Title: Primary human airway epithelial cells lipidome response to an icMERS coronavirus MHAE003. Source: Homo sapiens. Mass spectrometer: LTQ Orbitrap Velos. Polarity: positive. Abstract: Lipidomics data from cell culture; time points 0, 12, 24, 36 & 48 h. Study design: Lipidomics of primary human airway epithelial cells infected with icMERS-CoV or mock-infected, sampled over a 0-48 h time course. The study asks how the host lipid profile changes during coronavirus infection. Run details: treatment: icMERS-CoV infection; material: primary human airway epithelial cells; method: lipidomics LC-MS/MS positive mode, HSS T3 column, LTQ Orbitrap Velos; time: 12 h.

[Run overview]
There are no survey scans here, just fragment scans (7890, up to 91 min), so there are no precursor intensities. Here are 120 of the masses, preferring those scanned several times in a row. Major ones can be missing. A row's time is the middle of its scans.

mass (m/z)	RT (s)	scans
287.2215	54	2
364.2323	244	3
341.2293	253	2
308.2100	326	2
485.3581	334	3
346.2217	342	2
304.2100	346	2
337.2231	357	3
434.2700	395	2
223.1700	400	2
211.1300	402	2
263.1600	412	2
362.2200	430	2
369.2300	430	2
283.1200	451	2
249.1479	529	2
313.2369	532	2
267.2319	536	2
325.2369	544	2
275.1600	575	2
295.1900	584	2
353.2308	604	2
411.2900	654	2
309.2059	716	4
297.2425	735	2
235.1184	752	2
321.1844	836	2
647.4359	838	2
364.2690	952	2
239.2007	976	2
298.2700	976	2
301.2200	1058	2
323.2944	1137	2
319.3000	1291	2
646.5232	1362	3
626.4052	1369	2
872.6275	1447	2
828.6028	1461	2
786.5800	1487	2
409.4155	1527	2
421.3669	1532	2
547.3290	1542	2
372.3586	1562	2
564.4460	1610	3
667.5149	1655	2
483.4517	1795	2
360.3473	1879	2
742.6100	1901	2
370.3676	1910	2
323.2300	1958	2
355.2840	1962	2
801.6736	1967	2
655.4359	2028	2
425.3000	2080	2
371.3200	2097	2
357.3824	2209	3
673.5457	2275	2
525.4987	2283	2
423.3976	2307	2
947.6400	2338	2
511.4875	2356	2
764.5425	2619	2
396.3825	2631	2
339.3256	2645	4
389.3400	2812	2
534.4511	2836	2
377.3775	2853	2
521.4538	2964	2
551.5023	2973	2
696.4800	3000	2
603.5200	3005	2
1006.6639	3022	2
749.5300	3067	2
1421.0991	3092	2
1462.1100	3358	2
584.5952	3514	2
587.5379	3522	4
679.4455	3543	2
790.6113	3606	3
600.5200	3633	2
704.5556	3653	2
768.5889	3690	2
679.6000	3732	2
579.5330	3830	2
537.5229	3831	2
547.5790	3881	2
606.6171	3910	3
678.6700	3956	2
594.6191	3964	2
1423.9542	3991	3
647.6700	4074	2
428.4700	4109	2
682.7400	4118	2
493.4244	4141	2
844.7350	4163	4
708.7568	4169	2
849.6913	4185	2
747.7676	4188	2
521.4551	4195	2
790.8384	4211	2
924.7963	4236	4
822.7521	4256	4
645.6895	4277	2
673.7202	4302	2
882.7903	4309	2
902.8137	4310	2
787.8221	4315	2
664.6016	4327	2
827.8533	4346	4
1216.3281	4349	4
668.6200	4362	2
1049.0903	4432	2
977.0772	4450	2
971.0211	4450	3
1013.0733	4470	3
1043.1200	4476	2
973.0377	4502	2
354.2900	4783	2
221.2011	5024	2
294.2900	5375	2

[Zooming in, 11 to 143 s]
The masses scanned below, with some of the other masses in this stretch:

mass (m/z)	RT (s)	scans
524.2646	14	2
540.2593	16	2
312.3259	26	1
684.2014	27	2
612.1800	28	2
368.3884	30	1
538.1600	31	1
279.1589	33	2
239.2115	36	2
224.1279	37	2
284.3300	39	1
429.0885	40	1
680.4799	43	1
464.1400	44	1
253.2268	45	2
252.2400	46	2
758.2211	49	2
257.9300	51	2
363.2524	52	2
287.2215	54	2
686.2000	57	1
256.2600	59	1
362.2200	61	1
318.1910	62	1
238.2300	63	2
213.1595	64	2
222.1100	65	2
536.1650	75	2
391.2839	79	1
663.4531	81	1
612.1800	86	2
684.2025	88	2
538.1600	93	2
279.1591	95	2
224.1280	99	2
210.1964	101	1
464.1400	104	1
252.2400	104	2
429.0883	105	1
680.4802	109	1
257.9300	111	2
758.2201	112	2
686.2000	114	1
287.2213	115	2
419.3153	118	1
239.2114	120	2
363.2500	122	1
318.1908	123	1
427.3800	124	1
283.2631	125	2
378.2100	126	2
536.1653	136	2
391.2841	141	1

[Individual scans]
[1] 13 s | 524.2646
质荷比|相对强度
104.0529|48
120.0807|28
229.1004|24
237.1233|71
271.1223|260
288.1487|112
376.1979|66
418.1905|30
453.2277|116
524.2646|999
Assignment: Tentatively Met-Arg-Phe-Ala acetate salt, CSCCC(N)C(=O)NC(CCCN=C(N)N)C(=O)NC(Cc1ccccc1)C(=O)NC(C)C(=O)O or a related isomer (C23H37N7O5S, [M+H]+). Class: Polypeptides.
Ranked candidates for C23H37N7O5S [M+H]+:
Met-Arg-Phe-Ala acetate salt, CSCCC(N)C(=O)NC(CCCN=C(N)N)C(=O)NC(Cc1ccccc1)C(=O)NC(C)C(=O)O: 0.24
other: 0.76
Annotated peaks:
524.2646 precursor
453.2277 C20H33N6O4S+ loss of C3H5NO
418.1905 C20H28N5O3S+ loss of C3H10N2O2
376.1979 C18H26N5O4+ loss of C5H12N2OS
237.1233 C12H17N2O3+
120.0807 C8H10N+
104.0529 C4H10NS+

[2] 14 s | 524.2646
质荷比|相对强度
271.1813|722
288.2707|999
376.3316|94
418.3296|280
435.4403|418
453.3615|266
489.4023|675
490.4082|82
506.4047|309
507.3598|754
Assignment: The ion is C23H38N7O5S+. A better scan would help confirm this.

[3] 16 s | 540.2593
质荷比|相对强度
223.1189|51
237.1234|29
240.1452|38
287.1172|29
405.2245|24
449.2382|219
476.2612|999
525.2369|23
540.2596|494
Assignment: No confident formula. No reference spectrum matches.

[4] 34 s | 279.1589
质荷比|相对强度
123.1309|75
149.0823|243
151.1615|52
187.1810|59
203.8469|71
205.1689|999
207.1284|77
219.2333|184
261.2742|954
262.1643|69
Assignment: The ion is C16H23O4+. A better scan would help confirm this. Some main peaks are unassigned, so the spectrum may be mixed.

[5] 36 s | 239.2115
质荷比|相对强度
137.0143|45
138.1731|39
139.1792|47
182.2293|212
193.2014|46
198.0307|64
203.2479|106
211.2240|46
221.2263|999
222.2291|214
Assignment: The ion is C14H27N2O+. A better scan would help confirm this. Some main peaks are unassigned, so the spectrum may be mixed.

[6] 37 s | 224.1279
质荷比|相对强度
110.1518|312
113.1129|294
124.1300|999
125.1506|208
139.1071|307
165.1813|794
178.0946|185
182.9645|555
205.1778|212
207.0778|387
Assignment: The ion is C12H18NO3+. A better scan would help confirm this. Some main peaks are unassigned, so the spectrum may be mixed.

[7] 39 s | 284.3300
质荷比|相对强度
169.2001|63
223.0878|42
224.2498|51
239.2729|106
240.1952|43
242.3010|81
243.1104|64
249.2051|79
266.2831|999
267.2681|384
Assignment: Tentative composition C19H42N+. Some main peaks are unassigned, so the spectrum may be mixed.

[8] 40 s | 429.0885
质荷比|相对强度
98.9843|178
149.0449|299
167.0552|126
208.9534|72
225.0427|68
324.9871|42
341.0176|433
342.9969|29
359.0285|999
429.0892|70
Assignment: Likely siloxane background ion.

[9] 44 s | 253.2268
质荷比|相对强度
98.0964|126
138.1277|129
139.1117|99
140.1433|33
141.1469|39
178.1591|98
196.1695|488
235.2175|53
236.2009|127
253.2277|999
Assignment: The ion is C15H29N2O+.
Ranked candidates for C15H28N2O [M+H]+:
2,2,8,8,10,10-hexamethyl-1,9-diazaspiro[5.5]undecan-4-one, CC1(C)CC2(CC(=O)CC(C)(C)N2)CC(C)(C)N1: 0.11
other: 0.89
Annotated peaks:
253.2277 precursor
236.2009 C15H26NO+ loss of NH3
235.2175 C15H27N2+ loss of H2O
196.1695 C12H22NO+ loss of C3H7N
178.1591 C12H20N+ loss of C3H9NO
140.1433 C9H18N+ loss of C6H11NO
139.1117 C9H15O+ loss of C6H14N2
138.1277 C9H16N+ loss of C6H13NO
98.0964 C6H12N+ loss of C9H17NO

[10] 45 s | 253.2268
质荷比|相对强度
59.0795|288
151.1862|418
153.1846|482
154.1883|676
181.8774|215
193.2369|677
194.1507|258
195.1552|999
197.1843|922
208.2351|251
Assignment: The ion is C15H29N2O+. A better scan would help confirm this. Some main peaks are unassigned, so the spectrum may be mixed.

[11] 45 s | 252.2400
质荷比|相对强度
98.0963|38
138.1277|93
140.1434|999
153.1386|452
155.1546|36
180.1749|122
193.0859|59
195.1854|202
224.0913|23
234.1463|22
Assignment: C15H30N3+; most likely C15H29N3 as [M+H]+. No structure assigned.
Annotated peaks:
195.1854 C12H23N2+ loss of C3H7N
180.1749 C12H22N+ loss of C3H8N2
153.1386 C9H17N2+ loss of C6H13N
140.1434 C9H18N+ loss of C6H12N2
138.1277 C9H16N+ loss of C6H14N2

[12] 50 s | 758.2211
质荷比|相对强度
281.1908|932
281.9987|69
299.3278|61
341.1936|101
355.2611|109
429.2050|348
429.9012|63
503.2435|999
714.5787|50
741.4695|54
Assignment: Likely siloxane background ion. A better scan would help confirm this.

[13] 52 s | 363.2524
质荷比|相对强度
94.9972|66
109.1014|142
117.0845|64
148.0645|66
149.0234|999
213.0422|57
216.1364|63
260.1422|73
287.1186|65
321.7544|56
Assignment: Tentatively Diheptyl phthalate, CCCCCCCOC(=O)c1ccccc1C(=O)OCCCCCCC or a related isomer (C22H34O4, [M+H]+). Class: Benzene and substituted derivatives.
Ranked candidates for C22H34O4 [M+H]+:
Diheptyl phthalate, CCCCCCCOC(=O)c1ccccc1C(=O)OCCCCCCC: 0.35
Diisoheptyl phthalate, CC(C)CCCCOC(=O)c1ccccc1C(=O)OCCCCC(C)C: 0.05
other: 0.60
Annotated peaks:
149.0234 C8H5O3+
109.1014 C8H13+

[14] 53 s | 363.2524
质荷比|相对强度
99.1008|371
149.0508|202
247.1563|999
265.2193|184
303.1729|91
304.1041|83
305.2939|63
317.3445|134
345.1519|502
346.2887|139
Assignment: The ion is C22H35O4+. A better scan would help confirm this. Some main peaks are unassigned, so the spectrum may be mixed.

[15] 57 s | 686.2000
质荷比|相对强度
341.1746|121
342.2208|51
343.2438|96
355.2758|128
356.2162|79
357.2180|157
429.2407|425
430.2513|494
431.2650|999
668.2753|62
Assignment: Likely siloxane background ion. A better scan would help confirm this.

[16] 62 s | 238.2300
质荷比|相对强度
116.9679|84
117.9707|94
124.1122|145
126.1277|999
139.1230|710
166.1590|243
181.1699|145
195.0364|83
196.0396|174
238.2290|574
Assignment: No confident formula. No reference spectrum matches.

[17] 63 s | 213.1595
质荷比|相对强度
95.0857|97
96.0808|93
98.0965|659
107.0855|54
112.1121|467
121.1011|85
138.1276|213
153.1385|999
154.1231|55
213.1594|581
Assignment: C11H21N2O2+; most likely C11H20N2O2 as [M+H]+. No structure assigned.
Annotated peaks:
213.1594 precursor
154.1231 C9H16NO+ loss of C2H5NO
153.1385 C9H17N2+ loss of C2H4O2
138.1276 C9H16N+ loss of C2H5NO2
121.1011 C9H13+ loss of C2H8N2O2
112.1121 C7H14N+ loss of C4H7NO2
107.0855 C8H11+ loss of C3H10N2O2
98.0965 C6H12N+ loss of C5H9NO2
96.0808 C6H10N+ loss of C5H11NO2
95.0857 C7H11+ loss of C4H10N2O2

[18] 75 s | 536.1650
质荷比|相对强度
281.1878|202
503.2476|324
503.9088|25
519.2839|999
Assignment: Likely siloxane background ion. A better scan would help confirm this.

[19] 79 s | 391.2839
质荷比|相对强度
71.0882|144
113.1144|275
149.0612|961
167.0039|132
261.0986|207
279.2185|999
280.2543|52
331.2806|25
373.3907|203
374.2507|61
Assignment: Tentative composition C24H39O4+. A better scan would help confirm this. Some main peaks are unassigned, so the spectrum may be mixed.

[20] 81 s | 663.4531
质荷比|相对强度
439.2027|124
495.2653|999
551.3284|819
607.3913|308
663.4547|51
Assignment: [M+H]+ of C42H63O4P, probably Tris(2,4-di-tert-butylphenyl)phosphate, CC(C)(C)c1ccc(OP(=O)(Oc2ccc(C(C)(C)C)cc2C(C)(C)C)Oc2ccc(C(C)(C)C)cc2C(C)(C)C)c(C(C)(C)C)c1. Class: Organic phosphoric acids and derivatives.
Ranked candidates for C42H63O4P [M+H]+:
Tris(2,4-di-tert-butylphenyl)phosphate, CC(C)(C)c1ccc(OP(=O)(Oc2ccc(C(C)(C)C)cc2C(C)(C)C)Oc2ccc(C(C)(C)C)cc2C(C)(C)C)c(C(C)(C)C)c1: 0.80
tris(3,5-ditert-butylphenyl) phosphate, CC(C)(C)c1cc(OP(=O)(Oc2cc(C(C)(C)C)cc(C(C)(C)C)c2)Oc2cc(C(C)(C)C)cc(C(C)(C)C)c2)cc(C(C)(C)C)c1: 0.04
other: 0.16
Annotated peaks:
663.4547 precursor
607.3913 C38H56O4P+ loss of C4H8
551.3284 C34H48O4P+ loss of C8H16
495.2653 C30H40O4P+ loss of C12H24
439.2027 C26H32O4P+

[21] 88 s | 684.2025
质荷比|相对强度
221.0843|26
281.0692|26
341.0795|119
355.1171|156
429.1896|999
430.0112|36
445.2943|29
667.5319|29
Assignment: Likely siloxane background ion. A better scan would help confirm this.

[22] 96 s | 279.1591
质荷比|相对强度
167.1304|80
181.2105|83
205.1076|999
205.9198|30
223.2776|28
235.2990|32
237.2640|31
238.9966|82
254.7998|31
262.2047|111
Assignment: The ion is C16H23O4+. A better scan would help confirm this. Some main peaks are unassigned, so the spectrum may be mixed.

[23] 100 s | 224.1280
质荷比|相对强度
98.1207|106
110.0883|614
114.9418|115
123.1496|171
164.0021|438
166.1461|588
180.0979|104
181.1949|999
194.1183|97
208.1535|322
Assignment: The ion is C12H18NO3+. A better scan would help confirm this. Some main peaks are unassigned, so the spectrum may be mixed.

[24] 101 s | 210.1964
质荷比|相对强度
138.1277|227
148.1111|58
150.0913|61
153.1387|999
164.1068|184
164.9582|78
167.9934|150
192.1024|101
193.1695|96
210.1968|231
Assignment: C12H24N3+; most likely C12H23N3 as [M+H]+. No structure assigned. A better scan would help confirm this.
Annotated peaks:
210.1968 precursor
193.1695 C12H21N2+ loss of NH3
153.1387 C9H17N2+ loss of C3H7N
138.1277 C9H16N+ loss of C3H8N2

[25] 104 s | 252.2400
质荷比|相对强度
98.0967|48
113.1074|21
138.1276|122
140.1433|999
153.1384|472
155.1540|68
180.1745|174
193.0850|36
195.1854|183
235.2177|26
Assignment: C15H30N3+; most likely C15H29N3 as [M+H]+. No structure assigned.
Annotated peaks:
195.1854 C12H23N2+ loss of C3H7N
180.1745 C12H22N+ loss of C3H8N2
155.1540 C9H19N2+ loss of C6H11N
153.1384 C9H17N2+ loss of C6H13N
140.1433 C9H18N+ loss of C6H12N2
138.1276 C9H16N+ loss of C6H14N2
98.0967 C6H12N+ loss of C9H18N2

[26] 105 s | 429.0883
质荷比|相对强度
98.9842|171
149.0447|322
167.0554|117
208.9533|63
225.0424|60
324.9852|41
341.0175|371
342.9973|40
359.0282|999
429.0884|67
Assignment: Likely siloxane background ion.

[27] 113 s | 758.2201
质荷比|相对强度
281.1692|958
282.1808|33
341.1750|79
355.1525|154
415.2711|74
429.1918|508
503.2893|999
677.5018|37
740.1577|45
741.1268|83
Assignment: Likely siloxane background ion. A better scan would help confirm this.

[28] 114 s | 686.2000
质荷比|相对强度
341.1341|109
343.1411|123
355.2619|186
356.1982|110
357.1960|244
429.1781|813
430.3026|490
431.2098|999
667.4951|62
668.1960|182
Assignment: Likely siloxane background ion. A better scan would help confirm this.

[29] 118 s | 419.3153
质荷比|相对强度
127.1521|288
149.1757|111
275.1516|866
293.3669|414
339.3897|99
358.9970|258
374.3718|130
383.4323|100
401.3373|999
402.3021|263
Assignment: Tentative composition C26H43O4+. A better scan would help confirm this. Some main peaks are unassigned, so the spectrum may be mixed.

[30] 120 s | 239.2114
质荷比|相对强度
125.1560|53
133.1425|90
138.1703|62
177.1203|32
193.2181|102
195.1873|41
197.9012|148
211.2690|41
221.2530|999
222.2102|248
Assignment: The ion is C14H27N2O+. A better scan would help confirm this. Some main peaks are unassigned, so the spectrum may be mixed.

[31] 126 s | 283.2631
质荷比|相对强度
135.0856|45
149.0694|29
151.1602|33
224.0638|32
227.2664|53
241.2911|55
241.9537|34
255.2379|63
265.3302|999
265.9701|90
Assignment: The ion is C18H35O2+. A better scan would help confirm this. Some main peaks are unassigned, so the spectrum may be mixed.

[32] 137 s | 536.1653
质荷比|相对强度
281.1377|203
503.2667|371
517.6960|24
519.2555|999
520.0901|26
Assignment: Likely siloxane background ion. A better scan would help confirm this.

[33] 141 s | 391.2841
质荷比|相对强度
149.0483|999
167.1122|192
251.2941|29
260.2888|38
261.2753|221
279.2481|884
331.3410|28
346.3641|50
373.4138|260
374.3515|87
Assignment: Tentative composition C24H39O4+. A better scan would help confirm this. Some main peaks are unassigned, so the spectrum may be mixed.

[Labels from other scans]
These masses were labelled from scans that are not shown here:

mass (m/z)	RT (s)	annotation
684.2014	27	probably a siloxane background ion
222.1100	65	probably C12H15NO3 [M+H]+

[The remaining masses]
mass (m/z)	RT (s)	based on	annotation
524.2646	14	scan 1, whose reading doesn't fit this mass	no label
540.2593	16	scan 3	no label
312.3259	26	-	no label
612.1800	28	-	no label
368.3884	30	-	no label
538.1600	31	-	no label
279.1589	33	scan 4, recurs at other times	probably C16H23O4+ (the spectrum may be mixed) (perhaps background, or a peak's tail)
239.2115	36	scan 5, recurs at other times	probably C14H27N2O+ (the spectrum may be mixed) (perhaps background, or a peak's tail)
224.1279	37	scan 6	probably C12H18NO3+ (the spectrum may be mixed)
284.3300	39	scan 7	tentatively C19H42N+ (the spectrum may be mixed)
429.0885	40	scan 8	probably a siloxane background ion
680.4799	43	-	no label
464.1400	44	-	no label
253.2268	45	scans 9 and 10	C15H29N2O+
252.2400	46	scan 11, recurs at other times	probably C15H29N3 [M+H]+ (perhaps background, or a peak's tail)
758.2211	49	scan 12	probably a siloxane background ion
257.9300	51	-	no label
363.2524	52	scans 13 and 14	tentatively Diheptyl phthalate or an isomer, C22H34O4 [M+H]+, usually a lab contaminant
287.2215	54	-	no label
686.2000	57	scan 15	probably a siloxane background ion
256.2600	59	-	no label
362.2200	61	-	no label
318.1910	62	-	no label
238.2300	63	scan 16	no label
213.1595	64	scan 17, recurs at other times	probably C11H20N2O2 [M+H]+ (perhaps background, or a peak's tail)
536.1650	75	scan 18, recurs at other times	probably a siloxane background ion (perhaps background, or a peak's tail)
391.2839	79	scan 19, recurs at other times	tentatively C24H39O4+ (the spectrum may be mixed) (perhaps background, or a peak's tail)
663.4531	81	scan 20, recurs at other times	likely Tris(2,4-di-tert-butylphenyl)phosphate, C42H63O4P [M+H]+, usually a lab contaminant (perhaps background, or a peak's tail)
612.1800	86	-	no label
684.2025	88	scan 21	probably a siloxane background ion
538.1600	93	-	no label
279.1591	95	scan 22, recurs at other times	probably C16H23O4+ (the spectrum may be mixed) (perhaps background, or a peak's tail)
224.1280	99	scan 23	probably C12H18NO3+ (the spectrum may be mixed)
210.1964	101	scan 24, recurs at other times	probably C12H23N3 [M+H]+ (perhaps background, or a peak's tail)
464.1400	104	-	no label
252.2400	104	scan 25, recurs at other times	probably C15H29N3 [M+H]+ (perhaps background, or a peak's tail)
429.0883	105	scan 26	probably a siloxane background ion
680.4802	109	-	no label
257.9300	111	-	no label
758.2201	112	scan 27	probably a siloxane background ion
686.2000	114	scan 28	probably a siloxane background ion
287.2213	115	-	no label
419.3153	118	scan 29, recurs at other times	tentatively C26H43O4+ (the spectrum may be mixed) (perhaps background, or a peak's tail)
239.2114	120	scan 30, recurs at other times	probably C14H27N2O+ (the spectrum may be mixed) (perhaps background, or a peak's tail)
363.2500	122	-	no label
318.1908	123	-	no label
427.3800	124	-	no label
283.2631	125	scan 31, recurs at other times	probably C18H35O2+ (the spectrum may be mixed) (perhaps background, or a peak's tail)
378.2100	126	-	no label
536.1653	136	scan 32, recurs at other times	probably a siloxane background ion (perhaps background, or a peak's tail)
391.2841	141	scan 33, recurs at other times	tentatively C24H39O4+ (the spectrum may be mixed) (perhaps background, or a peak's tail)